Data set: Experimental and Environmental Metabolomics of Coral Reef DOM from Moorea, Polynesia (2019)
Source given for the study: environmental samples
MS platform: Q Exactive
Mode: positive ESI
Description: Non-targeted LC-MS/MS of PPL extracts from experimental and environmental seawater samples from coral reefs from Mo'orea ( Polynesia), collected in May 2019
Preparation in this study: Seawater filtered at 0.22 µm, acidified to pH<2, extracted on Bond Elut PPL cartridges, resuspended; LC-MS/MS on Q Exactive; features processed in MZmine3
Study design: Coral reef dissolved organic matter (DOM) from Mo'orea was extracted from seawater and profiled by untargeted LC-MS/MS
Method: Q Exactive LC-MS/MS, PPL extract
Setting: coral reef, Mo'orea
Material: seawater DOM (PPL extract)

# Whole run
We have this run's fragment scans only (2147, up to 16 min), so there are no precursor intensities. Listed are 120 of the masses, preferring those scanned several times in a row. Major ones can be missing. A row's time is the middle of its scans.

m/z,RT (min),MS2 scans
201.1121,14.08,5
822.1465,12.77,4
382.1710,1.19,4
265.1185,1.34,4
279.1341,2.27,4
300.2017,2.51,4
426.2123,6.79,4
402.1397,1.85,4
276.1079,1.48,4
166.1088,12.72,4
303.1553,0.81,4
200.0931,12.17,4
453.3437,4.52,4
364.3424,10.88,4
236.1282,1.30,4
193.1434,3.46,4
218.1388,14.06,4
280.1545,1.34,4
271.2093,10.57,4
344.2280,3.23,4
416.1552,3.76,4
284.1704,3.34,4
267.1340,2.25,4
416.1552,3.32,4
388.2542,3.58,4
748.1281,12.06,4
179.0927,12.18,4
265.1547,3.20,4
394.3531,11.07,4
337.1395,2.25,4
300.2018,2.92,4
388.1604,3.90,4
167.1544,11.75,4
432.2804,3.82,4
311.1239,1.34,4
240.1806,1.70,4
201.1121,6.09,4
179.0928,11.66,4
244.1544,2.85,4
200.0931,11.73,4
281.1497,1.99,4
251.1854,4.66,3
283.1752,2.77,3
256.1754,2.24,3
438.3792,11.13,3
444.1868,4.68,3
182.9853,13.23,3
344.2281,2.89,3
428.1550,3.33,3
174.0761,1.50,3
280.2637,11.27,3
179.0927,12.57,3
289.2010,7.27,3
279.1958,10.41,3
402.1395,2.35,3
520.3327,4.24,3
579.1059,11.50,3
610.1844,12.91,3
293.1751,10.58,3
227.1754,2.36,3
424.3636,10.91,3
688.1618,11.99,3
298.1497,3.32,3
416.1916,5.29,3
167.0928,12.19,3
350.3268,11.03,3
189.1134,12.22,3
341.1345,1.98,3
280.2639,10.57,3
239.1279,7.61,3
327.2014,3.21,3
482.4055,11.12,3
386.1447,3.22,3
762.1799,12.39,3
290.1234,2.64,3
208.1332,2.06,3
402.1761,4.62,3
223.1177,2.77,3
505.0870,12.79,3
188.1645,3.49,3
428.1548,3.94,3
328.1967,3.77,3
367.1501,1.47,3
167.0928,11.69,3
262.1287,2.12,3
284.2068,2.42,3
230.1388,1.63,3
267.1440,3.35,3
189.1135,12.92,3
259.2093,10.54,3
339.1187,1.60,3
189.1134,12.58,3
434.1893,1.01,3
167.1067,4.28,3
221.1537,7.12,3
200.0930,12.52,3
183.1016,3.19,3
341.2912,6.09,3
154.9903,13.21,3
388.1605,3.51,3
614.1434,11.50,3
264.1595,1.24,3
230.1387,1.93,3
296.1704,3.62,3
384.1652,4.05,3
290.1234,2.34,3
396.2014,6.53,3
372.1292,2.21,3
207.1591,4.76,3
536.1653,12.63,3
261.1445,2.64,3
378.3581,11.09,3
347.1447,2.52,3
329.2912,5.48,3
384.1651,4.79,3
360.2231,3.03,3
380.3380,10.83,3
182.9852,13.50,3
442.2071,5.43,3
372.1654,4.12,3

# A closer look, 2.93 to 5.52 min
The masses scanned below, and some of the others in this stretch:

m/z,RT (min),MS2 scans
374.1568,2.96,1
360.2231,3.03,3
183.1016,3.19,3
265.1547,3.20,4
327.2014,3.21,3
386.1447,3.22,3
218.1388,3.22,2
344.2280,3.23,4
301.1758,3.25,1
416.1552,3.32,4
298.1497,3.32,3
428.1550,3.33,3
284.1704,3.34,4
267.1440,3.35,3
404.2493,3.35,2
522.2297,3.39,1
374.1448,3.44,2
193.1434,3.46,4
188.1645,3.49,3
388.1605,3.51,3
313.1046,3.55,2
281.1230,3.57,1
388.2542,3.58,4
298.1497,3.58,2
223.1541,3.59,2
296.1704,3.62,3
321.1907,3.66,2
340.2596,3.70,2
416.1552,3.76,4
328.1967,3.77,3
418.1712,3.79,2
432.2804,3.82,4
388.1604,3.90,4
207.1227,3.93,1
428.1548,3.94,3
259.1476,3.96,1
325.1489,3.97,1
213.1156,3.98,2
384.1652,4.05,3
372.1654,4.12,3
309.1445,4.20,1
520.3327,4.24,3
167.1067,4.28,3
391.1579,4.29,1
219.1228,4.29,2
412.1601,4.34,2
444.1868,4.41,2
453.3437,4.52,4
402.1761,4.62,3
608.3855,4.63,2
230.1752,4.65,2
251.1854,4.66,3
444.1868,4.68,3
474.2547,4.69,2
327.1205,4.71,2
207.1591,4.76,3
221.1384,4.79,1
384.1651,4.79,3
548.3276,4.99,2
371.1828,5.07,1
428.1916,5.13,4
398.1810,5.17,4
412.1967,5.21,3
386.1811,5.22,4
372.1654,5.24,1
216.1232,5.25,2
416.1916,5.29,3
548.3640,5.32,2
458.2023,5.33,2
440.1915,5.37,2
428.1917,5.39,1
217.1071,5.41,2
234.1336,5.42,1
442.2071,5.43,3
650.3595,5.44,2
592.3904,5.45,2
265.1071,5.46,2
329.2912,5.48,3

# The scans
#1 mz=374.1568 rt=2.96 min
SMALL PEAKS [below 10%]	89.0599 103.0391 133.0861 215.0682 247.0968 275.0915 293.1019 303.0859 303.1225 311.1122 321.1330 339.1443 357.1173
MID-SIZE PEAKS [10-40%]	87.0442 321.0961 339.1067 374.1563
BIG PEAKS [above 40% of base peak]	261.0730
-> Small ions: 133.0861 C6H13O3+, 103.0391 C4H7O3+, 89.0599 C4H9O2+, 87.0442 C4H7O2+.

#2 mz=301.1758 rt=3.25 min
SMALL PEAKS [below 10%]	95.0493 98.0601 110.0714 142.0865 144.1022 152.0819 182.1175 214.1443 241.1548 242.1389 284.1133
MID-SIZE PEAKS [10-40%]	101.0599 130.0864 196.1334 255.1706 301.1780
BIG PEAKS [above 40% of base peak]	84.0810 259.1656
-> The ion is C14H25N2O5+. Estimated probability 0.97. Class: Carboxylic acids and derivatives.
Peaks: 84.0810: C5H10N+; 98.0601: C5H8NO+; 101.0599: C5H9O2+; 130.0864: C6H12NO2+ loss of C8H13NO3; 142.0865: C7H12NO2+ loss of C7H13NO3; 144.1022: C7H14NO2+ loss of C7H11NO3; 182.1175: C10H16NO2+ loss of C4H9NO3; 196.1334: C11H18NO2+ loss of C3H7NO3; 214.1443: C11H20NO3+ loss of C3H5NO2; 241.1548: C12H21N2O3+ loss of C2H4O2; 242.1389: C12H20NO4+ loss of C2H5NO; 255.1706: C13H23N2O3+ loss of CH2O2; 259.1656: C12H23N2O4+ loss of C2H2O; 301.1780: C14H25N2O5+ precursor

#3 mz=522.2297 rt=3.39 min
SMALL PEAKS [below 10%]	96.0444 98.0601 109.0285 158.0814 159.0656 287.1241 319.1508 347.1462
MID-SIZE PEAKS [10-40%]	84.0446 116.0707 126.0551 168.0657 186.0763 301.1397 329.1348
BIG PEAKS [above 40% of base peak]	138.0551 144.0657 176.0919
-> [M+H]+ of C21H35N3O12; a weak lead is COC(=O)CCC(NC(=O)C(C)NC(=O)C(C)OC1C(O)C(CO)OC(O)C1NC(C)=O)C(=O)OC or something close to it. Estimated probability 0.51.
Peaks: 84.0446: C4H6NO+; 96.0444: C5H6NO+; 98.0601: C5H8NO+; 116.0707: C5H10NO2+; 126.0551: C6H8NO2+; 138.0551: C7H8NO2+; 144.0657: C6H10NO3+; 158.0814: C7H12NO3+; 159.0656: C7H11O4+; 168.0657: C8H10NO3+; 176.0919: C7H14NO4+; 186.0763: C8H12NO4+; 301.1397: C13H21N2O6+; 319.1508: C13H23N2O7+; 329.1348: C14H21N2O7+ loss of C7H15NO5

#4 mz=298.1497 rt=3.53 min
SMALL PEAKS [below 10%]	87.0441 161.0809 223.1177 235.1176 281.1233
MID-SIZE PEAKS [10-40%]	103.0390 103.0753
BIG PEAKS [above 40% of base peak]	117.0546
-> [M+NH4]+ of C11H20O8; best candidate, uncertain: COC(=O)COCCOCCOCCOCC(=O)O. Estimated probability 0.57. Class: Carboxylic acids and derivatives.
Peaks: 103.0390: C4H7O3+ loss of C7H17NO5; 103.0753: C5H11O2+ loss of C6H13NO6; 117.0546: C5H9O3+ loss of C6H15NO5; 161.0809: C7H13O4+ loss of C4H11NO4; 223.1177: C9H19O6+ loss of C2H5NO2
Structure candidates for C11H20O8 [M+NH4]+, most likely first: COC(=O)COCCOCCOCCOCC(=O)O, p=57%; something else, p=43%

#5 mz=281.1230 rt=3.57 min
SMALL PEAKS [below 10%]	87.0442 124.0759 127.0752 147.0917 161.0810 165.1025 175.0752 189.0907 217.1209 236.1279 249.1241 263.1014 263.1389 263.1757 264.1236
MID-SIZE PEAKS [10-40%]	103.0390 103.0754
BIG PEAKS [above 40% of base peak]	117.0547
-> Elutes with scan 4, and together they fit one molecule, C11H20O8, as [M+NH4]+ there and [M+H]+ here. So this ion is probably C11H21O8+.
Peaks: 103.0390: C4H7O3+ loss of C7H14O5; 103.0754: C5H11O2+ loss of C6H10O6; 117.0547: C5H9O3+ loss of C6H12O5
Structure candidates for C11H20O8 [M+H]+, most likely first: COC(=O)COCCOCCOCCOCC(=O)O, p=51%; something else, p=49%

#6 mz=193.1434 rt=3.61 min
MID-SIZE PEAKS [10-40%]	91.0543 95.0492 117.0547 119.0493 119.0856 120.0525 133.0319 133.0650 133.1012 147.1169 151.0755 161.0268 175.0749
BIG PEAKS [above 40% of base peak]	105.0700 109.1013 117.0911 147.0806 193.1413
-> Ion C9H21O4+, likely [M+H]+ of C9H20O4; structure open.

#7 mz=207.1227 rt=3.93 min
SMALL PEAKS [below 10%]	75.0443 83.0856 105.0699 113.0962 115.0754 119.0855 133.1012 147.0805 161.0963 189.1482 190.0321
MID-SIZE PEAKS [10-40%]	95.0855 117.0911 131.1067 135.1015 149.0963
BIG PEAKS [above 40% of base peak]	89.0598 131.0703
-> Ion C9H19O5+, likely [M+H]+ of C9H18O5; structure open. Estimated probability 0.97.
Peaks: 83.0856: C6H11+ loss of C3H8O5; 89.0598: C4H9O2+ loss of C5H10O3; 95.0855: C7H11+; 105.0699: C8H9+; 113.0962: C7H13O+ loss of C2H6O4; 115.0754: C6H11O2+ loss of C3H8O3; 117.0911: C6H13O2+ loss of C3H6O3; 131.0703: C6H11O3+ loss of C3H8O2; 131.1067: C7H15O2+ loss of C2H4O3; 135.1015: C6H15O3+ loss of C3H4O2

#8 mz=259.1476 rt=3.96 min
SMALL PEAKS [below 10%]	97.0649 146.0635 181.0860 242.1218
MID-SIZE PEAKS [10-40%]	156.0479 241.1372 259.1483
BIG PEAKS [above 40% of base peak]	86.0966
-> Ion C12H23N2O2S+, likely [M+H]+ of C12H22N2O2S; structure open. Estimated probability 0.84.
Peaks: 86.0966: C5H12N+ loss of C7H11NO2S; 146.0635: C6H12NOS+ loss of C6H11NO; 156.0479: C7H10NOS+ loss of C5H13NO; 241.1372: C12H21N2OS+ loss of H2O; 259.1483: C12H23N2O2S+ precursor

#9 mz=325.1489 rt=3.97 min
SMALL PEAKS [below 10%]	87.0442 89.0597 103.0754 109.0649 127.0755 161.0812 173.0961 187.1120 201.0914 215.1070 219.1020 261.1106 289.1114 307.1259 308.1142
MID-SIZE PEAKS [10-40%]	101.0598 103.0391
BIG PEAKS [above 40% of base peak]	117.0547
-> [M+H]+ of C13H24O9; a weak lead is COC(=O)COCCOCCOCCOCCOCC(=O)O or something close to it. Estimated probability 0.50.
Peaks: 87.0442: C4H7O2+; 89.0597: C4H9O2+; 101.0598: C5H9O2+; 103.0391: C4H7O3+; 103.0754: C5H11O2+; 117.0547: C5H9O3+; 127.0755: C7H11O2+ loss of C6H14O7; 173.0961: C12H13O+
Structure candidates for C13H24O9 [M+H]+, most likely first: COC(=O)COCCOCCOCCOCCOCC(=O)O, p=27%; something else, p=73%

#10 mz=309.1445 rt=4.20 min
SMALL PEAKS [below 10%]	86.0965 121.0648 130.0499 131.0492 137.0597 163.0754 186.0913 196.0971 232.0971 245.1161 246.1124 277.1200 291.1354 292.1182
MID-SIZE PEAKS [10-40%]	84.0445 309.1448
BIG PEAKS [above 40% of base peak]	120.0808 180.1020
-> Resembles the [M+H]+ spectrum of Glutamylphenylalanine (NC(CCC(=O)NC(Cc1ccccc1)C(=O)O)C(=O)O, m/z 295.1288); the precursor differs by +CH2. (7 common, 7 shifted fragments) Formula C15H20N2O5, [M+H]+. Treat the relationship as a lead only.
Peaks: 84.0445: C4H6NO+; 120.0808: C8H10N+ loss of C7H11NO5; 121.0648: C8H9O+ loss of C7H12N2O4; 130.0499: C5H8NO3+ loss of C10H13NO2; 131.0492: C9H7O+ loss of C6H14N2O4; 163.0754: C10H11O2+ loss of C5H10N2O3; 180.1020: C10H14NO2+ loss of C5H7NO3; 186.0913: C12H12NO+ loss of C3H9NO4; 232.0971: C13H14NO3+ loss of C2H7NO2; 246.1124: C14H16NO3+ loss of CH5NO2; 292.1182: C15H18NO5+ loss of NH3; 309.1448: C15H21N2O5+ precursor

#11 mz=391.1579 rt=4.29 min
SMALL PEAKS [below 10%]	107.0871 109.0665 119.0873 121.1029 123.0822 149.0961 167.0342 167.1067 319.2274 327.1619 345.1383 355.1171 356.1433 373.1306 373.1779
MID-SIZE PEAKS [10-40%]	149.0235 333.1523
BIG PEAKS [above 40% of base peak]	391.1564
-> Ion C15H28NaO10+, likely [M+Na]+ of C15H28O10; structure open. This ion alone may not settle the call. Estimated probability 0.80.
Peaks: 149.0235: C8H5O3+; 149.0961: C10H13O+; 167.1067: C10H15O2+; 333.1523: C13H26NaO8+ loss of C2H2O2; 391.1564: C15H28NaO10+ precursor

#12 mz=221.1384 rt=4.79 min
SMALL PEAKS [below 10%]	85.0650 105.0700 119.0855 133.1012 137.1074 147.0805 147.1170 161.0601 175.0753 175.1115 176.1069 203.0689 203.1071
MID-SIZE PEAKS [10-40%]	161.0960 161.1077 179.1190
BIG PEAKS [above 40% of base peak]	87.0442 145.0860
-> Ion C10H21O5+, likely [M+H]+ of C10H20O5; structure open. Estimated probability 0.95.
Peaks: 85.0650: C5H9O+ loss of C5H12O4; 87.0442: C4H7O2+ loss of C6H14O3; 105.0700: C8H9+; 119.0855: C9H11+; 145.0860: C7H13O3+ loss of C3H8O2

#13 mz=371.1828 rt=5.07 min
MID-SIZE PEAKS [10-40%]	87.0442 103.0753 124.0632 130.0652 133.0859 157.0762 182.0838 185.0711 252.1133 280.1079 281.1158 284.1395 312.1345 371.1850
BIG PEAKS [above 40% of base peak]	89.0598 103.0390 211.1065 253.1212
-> Tentative composition C20H28NaO5+. This ion alone may not settle the call.

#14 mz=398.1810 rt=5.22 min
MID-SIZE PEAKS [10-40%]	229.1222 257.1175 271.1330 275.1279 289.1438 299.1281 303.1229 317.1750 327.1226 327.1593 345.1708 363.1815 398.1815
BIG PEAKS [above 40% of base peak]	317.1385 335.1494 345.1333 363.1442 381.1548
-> Ion C19H28NO8+, likely [M+NH4]+ of C19H24O8; structure open. Estimated probability 0.98.
Peaks: 229.1222: C15H17O2+ loss of C4H11NO6; 257.1175: C16H17O3+; 271.1330: C17H19O3+; 275.1279: C16H19O4+ loss of C3H9NO4; 289.1438: C17H21O4+ loss of C2H7NO4; 299.1281: C18H19O4+; 303.1229: C17H19O5+; 317.1385: C18H21O5+; 327.1226: C19H19O5+; 335.1494: C18H23O6+ loss of CH5NO2; 345.1333: C19H21O6+ loss of 2 H2O + NH3; 363.1442: C19H23O7+ loss of H2O + NH3; 381.1548: C19H25O8+ loss of NH3; 398.1815: C19H28NO8+ precursor

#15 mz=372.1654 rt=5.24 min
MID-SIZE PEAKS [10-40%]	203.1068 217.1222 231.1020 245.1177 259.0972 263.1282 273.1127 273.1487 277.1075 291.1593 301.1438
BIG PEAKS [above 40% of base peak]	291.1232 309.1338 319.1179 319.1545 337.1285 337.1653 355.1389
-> Ion C17H26NO8+, likely [M+NH4]+ of C17H22O8; structure open. Estimated probability 0.97.
Peaks: 203.1068: C13H15O2+ loss of C4H11NO6; 217.1222: C14H17O2+ loss of C3H9NO6; 231.1020: C14H15O3+; 245.1177: C15H17O3+; 259.0972: C15H15O4+; 263.1282: C15H19O4+ loss of C2H7NO4; 273.1127: C16H17O4+; 277.1075: C15H17O5+; 291.1232: C16H19O5+; 309.1338: C16H21O6+ loss of CH5NO2; 319.1179: C17H19O6+ loss of 2 H2O + NH3; 337.1285: C17H21O7+ loss of H2O + NH3; 355.1389: C17H23O8+ loss of NH3

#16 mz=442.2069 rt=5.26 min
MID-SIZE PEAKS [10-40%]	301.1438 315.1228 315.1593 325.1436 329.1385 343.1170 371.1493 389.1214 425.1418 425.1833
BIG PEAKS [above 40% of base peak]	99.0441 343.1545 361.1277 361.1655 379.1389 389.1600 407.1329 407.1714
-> The ion is C21H32NO9+. Estimated probability 1.00.
Peaks: 99.0441: C5H7O2+; 301.1438: C18H21O4+; 315.1228: C18H19O5+; 315.1593: C19H23O4+; 325.1436: C20H21O4+; 329.1385: C19H21O5+; 343.1170: C19H19O6+; 343.1545: C20H23O5+; 361.1277: C19H21O7+; 361.1655: C20H25O6+; 371.1493: C21H23O6+; 379.1389: C19H23O8+; 389.1600: C21H25O7+ loss of 2 H2O + NH3; 407.1714: C21H27O8+ loss of H2O + NH3

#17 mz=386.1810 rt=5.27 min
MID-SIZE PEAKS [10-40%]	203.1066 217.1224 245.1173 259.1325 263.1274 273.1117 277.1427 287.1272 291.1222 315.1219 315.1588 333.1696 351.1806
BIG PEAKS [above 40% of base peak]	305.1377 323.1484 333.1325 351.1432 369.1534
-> Ion C18H28NO8+, likely [M+NH4]+ of C18H24O8; structure open. Estimated probability 0.99.
Peaks: 203.1066: C13H15O2+ loss of C5H13NO6; 217.1224: C14H17O2+ loss of C4H11NO6; 245.1173: C15H17O3+; 259.1325: C16H19O3+; 263.1274: C15H19O4+ loss of C3H9NO4; 273.1117: C16H17O4+; 277.1427: C16H21O4+ loss of C2H7NO4; 287.1272: C17H19O4+; 291.1222: C16H19O5+; 305.1377: C17H21O5+; 315.1219: C18H19O5+; 323.1484: C17H23O6+ loss of CH5NO2; 333.1325: C18H21O6+ loss of 2 H2O + NH3; 351.1432: C18H23O7+ loss of H2O + NH3; 369.1534: C18H25O8+ loss of NH3

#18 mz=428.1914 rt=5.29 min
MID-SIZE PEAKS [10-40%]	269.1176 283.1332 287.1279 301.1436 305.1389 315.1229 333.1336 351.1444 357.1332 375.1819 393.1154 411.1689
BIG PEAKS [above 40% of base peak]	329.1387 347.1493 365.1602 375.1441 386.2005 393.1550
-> Ion C20H30NO9+, likely [M+NH4]+ of C20H26O9; structure open. Estimated probability 0.98.
Peaks: 269.1176: C17H17O3+; 283.1332: C18H19O3+; 287.1279: C17H19O4+; 301.1436: C18H21O4+; 305.1389: C17H21O5+ loss of C3H9NO4; 315.1229: C18H19O5+; 329.1387: C19H21O5+; 333.1336: C18H21O6+; 347.1493: C19H23O6+; 351.1444: C18H23O7+ loss of C2H7NO2; 357.1332: C20H21O6+; 365.1602: C19H25O7+ loss of CH5NO2; 375.1441: C20H23O7+ loss of 2 H2O + NH3; 393.1550: C20H25O8+ loss of H2O + NH3

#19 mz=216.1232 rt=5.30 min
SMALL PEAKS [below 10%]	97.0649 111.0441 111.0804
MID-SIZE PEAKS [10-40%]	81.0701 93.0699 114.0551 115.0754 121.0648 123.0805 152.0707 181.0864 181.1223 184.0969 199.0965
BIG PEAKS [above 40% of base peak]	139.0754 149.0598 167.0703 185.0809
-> The ion is C10H18NO4+. Estimated probability 1.00.
Peaks: 81.0701: C6H9+ loss of C4H9NO4; 93.0699: C7H9+ loss of C3H9NO4; 97.0649: C6H9O+ loss of C4H9NO3; 111.0441: C6H7O2+ loss of C4H11NO2; 111.0804: C7H11O+ loss of C3H7NO3; 115.0754: C6H11O2+ loss of C4H7NO2; 121.0648: C8H9O+; 123.0805: C8H11O+ loss of C2H7NO3; 139.0754: C8H11O2+ loss of C2H7NO2; 149.0598: C9H9O2+; 152.0707: C8H10NO2+; 167.0703: C9H11O3+; 181.0864: C10H13O3+ loss of H2O + NH3; 184.0969: C9H14NO3+ loss of CH4O; 185.0809: C9H13O4+ loss of CH5N; 199.0965: C10H15O4+ loss of NH3

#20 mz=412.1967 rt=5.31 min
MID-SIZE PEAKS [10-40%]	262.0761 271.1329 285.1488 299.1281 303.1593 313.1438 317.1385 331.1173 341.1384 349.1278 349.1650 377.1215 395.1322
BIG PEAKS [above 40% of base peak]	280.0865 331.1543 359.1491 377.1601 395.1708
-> Ion C20H30NO8+, likely [M+NH4]+ of C20H26O8; structure open. Estimated probability 0.97.
Peaks: 271.1329: C17H19O3+; 285.1488: C18H21O3+; 299.1281: C18H19O4+; 303.1593: C18H23O4+ loss of C2H7NO4; 313.1438: C19H21O4+; 317.1385: C18H21O5+; 331.1173: C18H19O6+; 331.1543: C19H23O5+; 341.1384: C20H21O5+; 349.1278: C18H21O7+; 349.1650: C19H25O6+ loss of CH5NO2; 359.1491: C20H23O6+ loss of 2 H2O + NH3; 377.1601: C20H25O7+ loss of H2O + NH3; 395.1708: C20H27O8+ loss of NH3

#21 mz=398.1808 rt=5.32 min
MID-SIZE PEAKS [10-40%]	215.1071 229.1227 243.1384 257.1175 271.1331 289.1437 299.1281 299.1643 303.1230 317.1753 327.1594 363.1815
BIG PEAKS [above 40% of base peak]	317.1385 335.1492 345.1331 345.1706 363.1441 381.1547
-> Ion C19H28NO8+, likely [M+NH4]+ of C19H24O8; structure open. Estimated probability 0.98.
Peaks: 215.1071: C14H15O2+ loss of C5H13NO6; 229.1227: C15H17O2+ loss of C4H11NO6; 243.1384: C16H19O2+ loss of C3H9NO6; 257.1175: C16H17O3+; 271.1331: C17H19O3+; 289.1437: C17H21O4+ loss of C2H7NO4; 299.1281: C18H19O4+; 303.1230: C17H19O5+; 317.1385: C18H21O5+; 335.1492: C18H23O6+ loss of CH5NO2; 345.1331: C19H21O6+ loss of 2 H2O + NH3; 363.1441: C19H23O7+ loss of H2O + NH3; 381.1547: C19H25O8+ loss of NH3

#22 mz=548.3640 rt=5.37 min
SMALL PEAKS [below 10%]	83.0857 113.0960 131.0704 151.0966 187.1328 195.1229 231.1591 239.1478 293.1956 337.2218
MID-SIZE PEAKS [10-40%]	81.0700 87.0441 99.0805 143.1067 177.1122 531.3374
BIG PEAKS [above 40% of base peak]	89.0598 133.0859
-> Ion C24H54NO12+, likely [M+NH4]+ of C24H50O12; structure open. Estimated probability 0.99. Class: Organooxygen compounds.
Peaks: 81.0700: C6H9+; 87.0441: C4H7O2+; 89.0598: C4H9O2+; 99.0805: C6H11O+; 131.0704: C6H11O3+; 133.0859: C6H13O3+; 143.1067: C8H15O2+; 151.0966: C6H15O4+; 177.1122: C8H17O4+; 187.1328: C10H19O3+; 195.1229: C8H19O5+; 231.1591: C12H23O4+; 531.3374: C24H51O12+ loss of NH3

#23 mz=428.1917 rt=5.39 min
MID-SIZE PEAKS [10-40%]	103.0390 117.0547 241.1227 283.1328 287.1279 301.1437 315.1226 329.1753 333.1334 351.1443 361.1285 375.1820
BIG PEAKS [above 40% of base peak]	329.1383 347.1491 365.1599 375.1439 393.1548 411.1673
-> Ion C20H30NO9+, likely [M+NH4]+ of C20H26O9; structure open. Estimated probability 0.98.
Peaks: 103.0390: C4H7O3+; 117.0547: C5H9O3+; 283.1328: C18H19O3+; 287.1279: C17H19O4+; 301.1437: C18H21O4+; 315.1226: C18H19O5+; 329.1383: C19H21O5+; 333.1334: C18H21O6+; 347.1491: C19H23O6+; 351.1443: C18H23O7+ loss of C2H7NO2; 361.1285: C19H21O7+; 365.1599: C19H25O7+ loss of CH5NO2; 375.1439: C20H23O7+ loss of 2 H2O + NH3; 393.1548: C20H25O8+ loss of H2O + NH3

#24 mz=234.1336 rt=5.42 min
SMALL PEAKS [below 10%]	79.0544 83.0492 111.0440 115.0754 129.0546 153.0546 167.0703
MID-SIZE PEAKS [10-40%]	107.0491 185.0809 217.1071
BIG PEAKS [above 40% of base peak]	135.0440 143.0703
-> Ion C10H20NO5+, likely [M+NH4]+ of C10H16O5; structure open. Estimated probability 0.99.
Peaks: 79.0544: C6H7+; 107.0491: C7H7O+; 111.0440: C6H7O2+; 135.0440: C8H7O2+; 143.0703: C7H11O3+ loss of C3H9NO2; 153.0546: C8H9O3+; 167.0703: C9H11O3+; 185.0809: C9H13O4+; 217.1071: C10H17O5+ loss of NH3

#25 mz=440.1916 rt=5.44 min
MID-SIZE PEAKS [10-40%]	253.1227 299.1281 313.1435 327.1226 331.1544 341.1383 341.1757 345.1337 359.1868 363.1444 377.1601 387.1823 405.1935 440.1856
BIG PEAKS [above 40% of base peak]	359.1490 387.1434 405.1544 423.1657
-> Ion C21H30NO9+, likely [M+NH4]+ of C21H26O9; structure open. Estimated probability 0.98.
Peaks: 299.1281: C18H19O4+; 313.1435: C19H21O4+; 327.1226: C19H19O5+; 331.1544: C19H23O5+ loss of C2H7NO4; 341.1383: C20H21O5+; 345.1337: C19H21O6+; 359.1490: C20H23O6+; 363.1444: C19H23O7+ loss of C2H7NO2; 377.1601: C20H25O7+ loss of CH5NO2; 387.1434: C21H23O7+ loss of 2 H2O + NH3; 405.1544: C21H25O8+ loss of H2O + NH3; 423.1657: C21H27O9+ loss of NH3

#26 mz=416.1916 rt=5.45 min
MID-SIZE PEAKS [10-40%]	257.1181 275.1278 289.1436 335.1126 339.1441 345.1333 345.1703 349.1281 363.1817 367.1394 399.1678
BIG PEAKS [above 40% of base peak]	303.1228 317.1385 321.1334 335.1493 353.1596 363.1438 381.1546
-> Ion C19H30NO9+, likely [M+NH4]+ of C19H26O9; structure open. Estimated probability 0.90.
Peaks: 257.1181: C16H17O3+; 275.1278: C16H19O4+; 289.1436: C17H21O4+; 303.1228: C17H19O5+; 317.1385: C18H21O5+; 321.1334: C17H21O6+; 335.1126: C17H19O7+; 335.1493: C18H23O6+; 339.1441: C17H23O7+ loss of C2H7NO2; 345.1333: C19H21O6+; 349.1281: C18H21O7+; 353.1596: C18H25O7+ loss of CH5NO2; 363.1438: C19H23O7+ loss of 2 H2O + NH3; 367.1394: C18H23O8+; 381.1546: C19H25O8+ loss of H2O + NH3

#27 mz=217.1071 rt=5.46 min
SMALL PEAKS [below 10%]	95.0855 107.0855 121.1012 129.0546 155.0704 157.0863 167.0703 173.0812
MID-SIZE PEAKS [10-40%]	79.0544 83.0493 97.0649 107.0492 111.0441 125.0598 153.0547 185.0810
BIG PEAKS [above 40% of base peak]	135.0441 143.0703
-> Ion C10H17O5+, likely [M+H]+ of C10H16O5; structure open. Estimated probability 0.94.
Peaks: 79.0544: C6H7+ loss of C4H10O5; 83.0493: C5H7O+ loss of C5H10O4; 95.0855: C7H11+ loss of C3H6O5; 97.0649: C6H9O+ loss of C4H8O4; 107.0492: C7H7O+; 107.0855: C8H11+ loss of C2H6O5; 111.0441: C6H7O2+ loss of C4H10O3; 121.1012: C9H13+ loss of CH4O5; 125.0598: C7H9O2+ loss of C3H8O3; 129.0546: C6H9O3+ loss of C4H8O2; 135.0441: C8H7O2+; 143.0703: C7H11O3+ loss of C3H6O2; 153.0547: C8H9O3+; 155.0704: C8H11O3+ loss of C2H6O2; 157.0863: C8H13O3+ loss of C2H4O2; 167.0703: C9H11O3+; 173.0812: C8H13O4+ loss of C2H4O; 185.0810: C9H13O4+ loss of CH4O
Structure candidates for C10H16O5 [M+H]+, most likely first: methyl 2-[5-(2-methoxy-2-oxoethyl)oxolan-2-yl]acetate, COC(=O)CC1CCC(CC(=O)OC)O1, p=27%; COC(=O)CCC1OC1CCC(=O)OC, p=4%; something else, p=69%

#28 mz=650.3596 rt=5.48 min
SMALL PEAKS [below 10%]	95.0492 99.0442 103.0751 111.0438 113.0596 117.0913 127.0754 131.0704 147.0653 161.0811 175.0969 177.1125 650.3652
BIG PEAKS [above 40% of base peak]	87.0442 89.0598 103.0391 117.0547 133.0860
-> Ion C27H56NO16+, likely [M+NH4]+ of C27H52O16; structure open. Estimated probability 0.95. Class: Carboxylic acids and derivatives.
Peaks: 87.0442: C4H7O2+; 89.0598: C4H9O2+; 99.0442: C5H7O2+; 103.0391: C4H7O3+; 103.0751: C5H11O2+; 111.0438: C6H7O2+; 117.0547: C5H9O3+; 127.0754: C7H11O2+; 131.0704: C6H11O3+; 133.0860: C6H13O3+; 147.0653: C6H11O4+; 161.0811: C7H13O4+; 177.1125: C8H17O4+; 650.3652: C27H56NO16+ precursor

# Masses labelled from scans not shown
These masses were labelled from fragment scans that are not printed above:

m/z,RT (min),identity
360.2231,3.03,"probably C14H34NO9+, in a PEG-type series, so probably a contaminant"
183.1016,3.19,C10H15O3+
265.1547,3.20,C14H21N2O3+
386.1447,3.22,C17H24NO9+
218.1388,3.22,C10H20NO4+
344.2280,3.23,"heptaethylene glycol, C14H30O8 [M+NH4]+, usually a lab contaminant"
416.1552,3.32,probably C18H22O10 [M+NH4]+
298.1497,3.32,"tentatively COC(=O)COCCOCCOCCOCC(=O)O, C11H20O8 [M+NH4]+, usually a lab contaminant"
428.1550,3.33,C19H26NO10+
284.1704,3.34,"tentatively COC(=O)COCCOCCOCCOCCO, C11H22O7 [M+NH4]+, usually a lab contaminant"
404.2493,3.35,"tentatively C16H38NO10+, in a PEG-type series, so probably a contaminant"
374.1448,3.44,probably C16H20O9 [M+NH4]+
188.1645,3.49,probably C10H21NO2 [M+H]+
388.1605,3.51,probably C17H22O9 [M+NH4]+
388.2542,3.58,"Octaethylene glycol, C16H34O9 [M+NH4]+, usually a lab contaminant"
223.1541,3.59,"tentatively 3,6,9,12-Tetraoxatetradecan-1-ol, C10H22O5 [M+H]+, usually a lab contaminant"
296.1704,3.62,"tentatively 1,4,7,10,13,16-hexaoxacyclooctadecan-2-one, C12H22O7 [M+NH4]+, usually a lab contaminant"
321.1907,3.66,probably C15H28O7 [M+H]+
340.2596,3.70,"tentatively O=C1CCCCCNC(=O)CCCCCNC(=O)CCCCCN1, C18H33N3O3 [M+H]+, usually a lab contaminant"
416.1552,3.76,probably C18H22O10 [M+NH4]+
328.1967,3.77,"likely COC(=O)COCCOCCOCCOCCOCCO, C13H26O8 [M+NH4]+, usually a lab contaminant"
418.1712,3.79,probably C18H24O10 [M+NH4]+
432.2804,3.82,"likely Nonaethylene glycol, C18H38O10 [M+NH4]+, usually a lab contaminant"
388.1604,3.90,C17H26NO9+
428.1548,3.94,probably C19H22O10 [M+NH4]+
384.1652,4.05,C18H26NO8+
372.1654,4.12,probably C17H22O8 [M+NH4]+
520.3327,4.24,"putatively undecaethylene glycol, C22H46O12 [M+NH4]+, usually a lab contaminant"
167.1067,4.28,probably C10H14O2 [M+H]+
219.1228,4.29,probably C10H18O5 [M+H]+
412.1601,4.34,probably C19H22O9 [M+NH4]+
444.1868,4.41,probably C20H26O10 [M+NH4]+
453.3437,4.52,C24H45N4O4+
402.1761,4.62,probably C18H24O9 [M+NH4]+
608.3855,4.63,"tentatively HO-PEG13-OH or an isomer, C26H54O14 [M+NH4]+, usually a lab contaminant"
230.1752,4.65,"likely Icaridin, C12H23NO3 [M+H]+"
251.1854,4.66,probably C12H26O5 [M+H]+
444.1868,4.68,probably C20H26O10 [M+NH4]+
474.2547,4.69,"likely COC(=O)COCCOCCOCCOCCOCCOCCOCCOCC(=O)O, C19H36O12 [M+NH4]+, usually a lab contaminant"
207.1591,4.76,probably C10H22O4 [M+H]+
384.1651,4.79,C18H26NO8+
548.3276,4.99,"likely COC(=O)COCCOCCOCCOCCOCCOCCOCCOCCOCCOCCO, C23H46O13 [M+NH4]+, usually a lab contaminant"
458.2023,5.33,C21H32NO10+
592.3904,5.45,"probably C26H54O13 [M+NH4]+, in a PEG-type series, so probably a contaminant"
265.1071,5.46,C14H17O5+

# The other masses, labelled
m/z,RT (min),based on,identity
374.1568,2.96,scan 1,no label
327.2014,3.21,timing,"probably [M+H]+ of the molecule that gives 344.2280 (heptaethylene glycol), usually a lab contaminant"
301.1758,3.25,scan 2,C14H25N2O5+
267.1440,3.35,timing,"probably [M+H]+ of the molecule that gives 284.1704 (tentatively COC(=O)COCCOCCOCCOCCO), usually a lab contaminant"
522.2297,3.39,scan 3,"tentatively COC(=O)CCC(NC(=O)C(C)NC(=O)C(C)OC1C(O)C(CO)OC(O)C1NC(C)=O)C(=O)OC or an isomer, C21H35N3O12 [M+H]+"
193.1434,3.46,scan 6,probably C9H20O4 [M+H]+
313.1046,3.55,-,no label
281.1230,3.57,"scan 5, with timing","probably [M+H]+ of the molecule that gives 298.1497 (tentatively COC(=O)COCCOCCOCCOCC(=O)O), usually a lab contaminant"
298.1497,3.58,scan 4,"tentatively COC(=O)COCCOCCOCCOCC(=O)O, C11H20O8 [M+NH4]+, usually a lab contaminant"
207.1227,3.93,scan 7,probably C9H18O5 [M+H]+
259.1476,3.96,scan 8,probably C12H22N2O2S [M+H]+
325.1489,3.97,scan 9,"tentatively COC(=O)COCCOCCOCCOCCOCC(=O)O or an isomer, C13H24O9 [M+H]+, usually a lab contaminant"
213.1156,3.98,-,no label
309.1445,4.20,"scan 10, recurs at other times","probably C15H20N2O5 [M+H]+ (perhaps background, or a peak's tail)"
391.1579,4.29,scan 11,probably C15H28O10 [M+Na]+
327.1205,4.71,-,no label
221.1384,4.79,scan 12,probably C10H20O5 [M+H]+
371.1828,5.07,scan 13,tentatively C20H28NaO5+
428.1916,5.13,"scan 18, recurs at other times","probably C20H26O9 [M+NH4]+ (perhaps background, or a peak's tail)"
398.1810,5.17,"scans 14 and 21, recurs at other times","probably C19H24O8 [M+NH4]+ (perhaps background, or a peak's tail)"
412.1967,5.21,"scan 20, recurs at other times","probably C20H26O8 [M+NH4]+ (perhaps background, or a peak's tail)"
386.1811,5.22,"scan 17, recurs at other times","probably C18H24O8 [M+NH4]+ (perhaps background, or a peak's tail)"
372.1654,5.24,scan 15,probably C17H22O8 [M+NH4]+
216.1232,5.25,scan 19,C10H18NO4+
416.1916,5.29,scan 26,probably C19H26O9 [M+NH4]+
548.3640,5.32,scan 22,"probably C24H50O12 [M+NH4]+, in a PEG-type series, so probably a contaminant"
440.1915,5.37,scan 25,probably C21H26O9 [M+NH4]+
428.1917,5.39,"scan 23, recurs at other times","probably C20H26O9 [M+NH4]+ (perhaps background, or a peak's tail)"
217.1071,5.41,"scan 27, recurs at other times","probably C10H16O5 [M+H]+ (perhaps background, or a peak's tail)"
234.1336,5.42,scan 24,probably C10H16O5 [M+NH4]+
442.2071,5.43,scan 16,C21H32NO9+
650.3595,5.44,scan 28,"probably C27H52O16 [M+NH4]+, in a PEG-type series, so probably a contaminant"
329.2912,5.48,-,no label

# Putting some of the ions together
- At 3.23 min, 2 masses probably come from one molecule, heptaethylene glycol (C14H30O8), usually a lab contaminant: 344.2280 [M+NH4]+ and 327.2014 [M+H]+.
- At 3.34 min, 2 masses probably come from one molecule, tentatively COC(=O)COCCOCCOCCOCCO (C11H22O7), usually a lab contaminant: 284.1704 [M+NH4]+ and 267.1440 [M+H]+.
- At 3.58 min, 2 masses probably come from one molecule, tentatively COC(=O)COCCOCCOCCOCC(=O)O (C11H20O8), usually a lab contaminant: 298.1497 [M+NH4]+ and 281.1230 [M+H]+.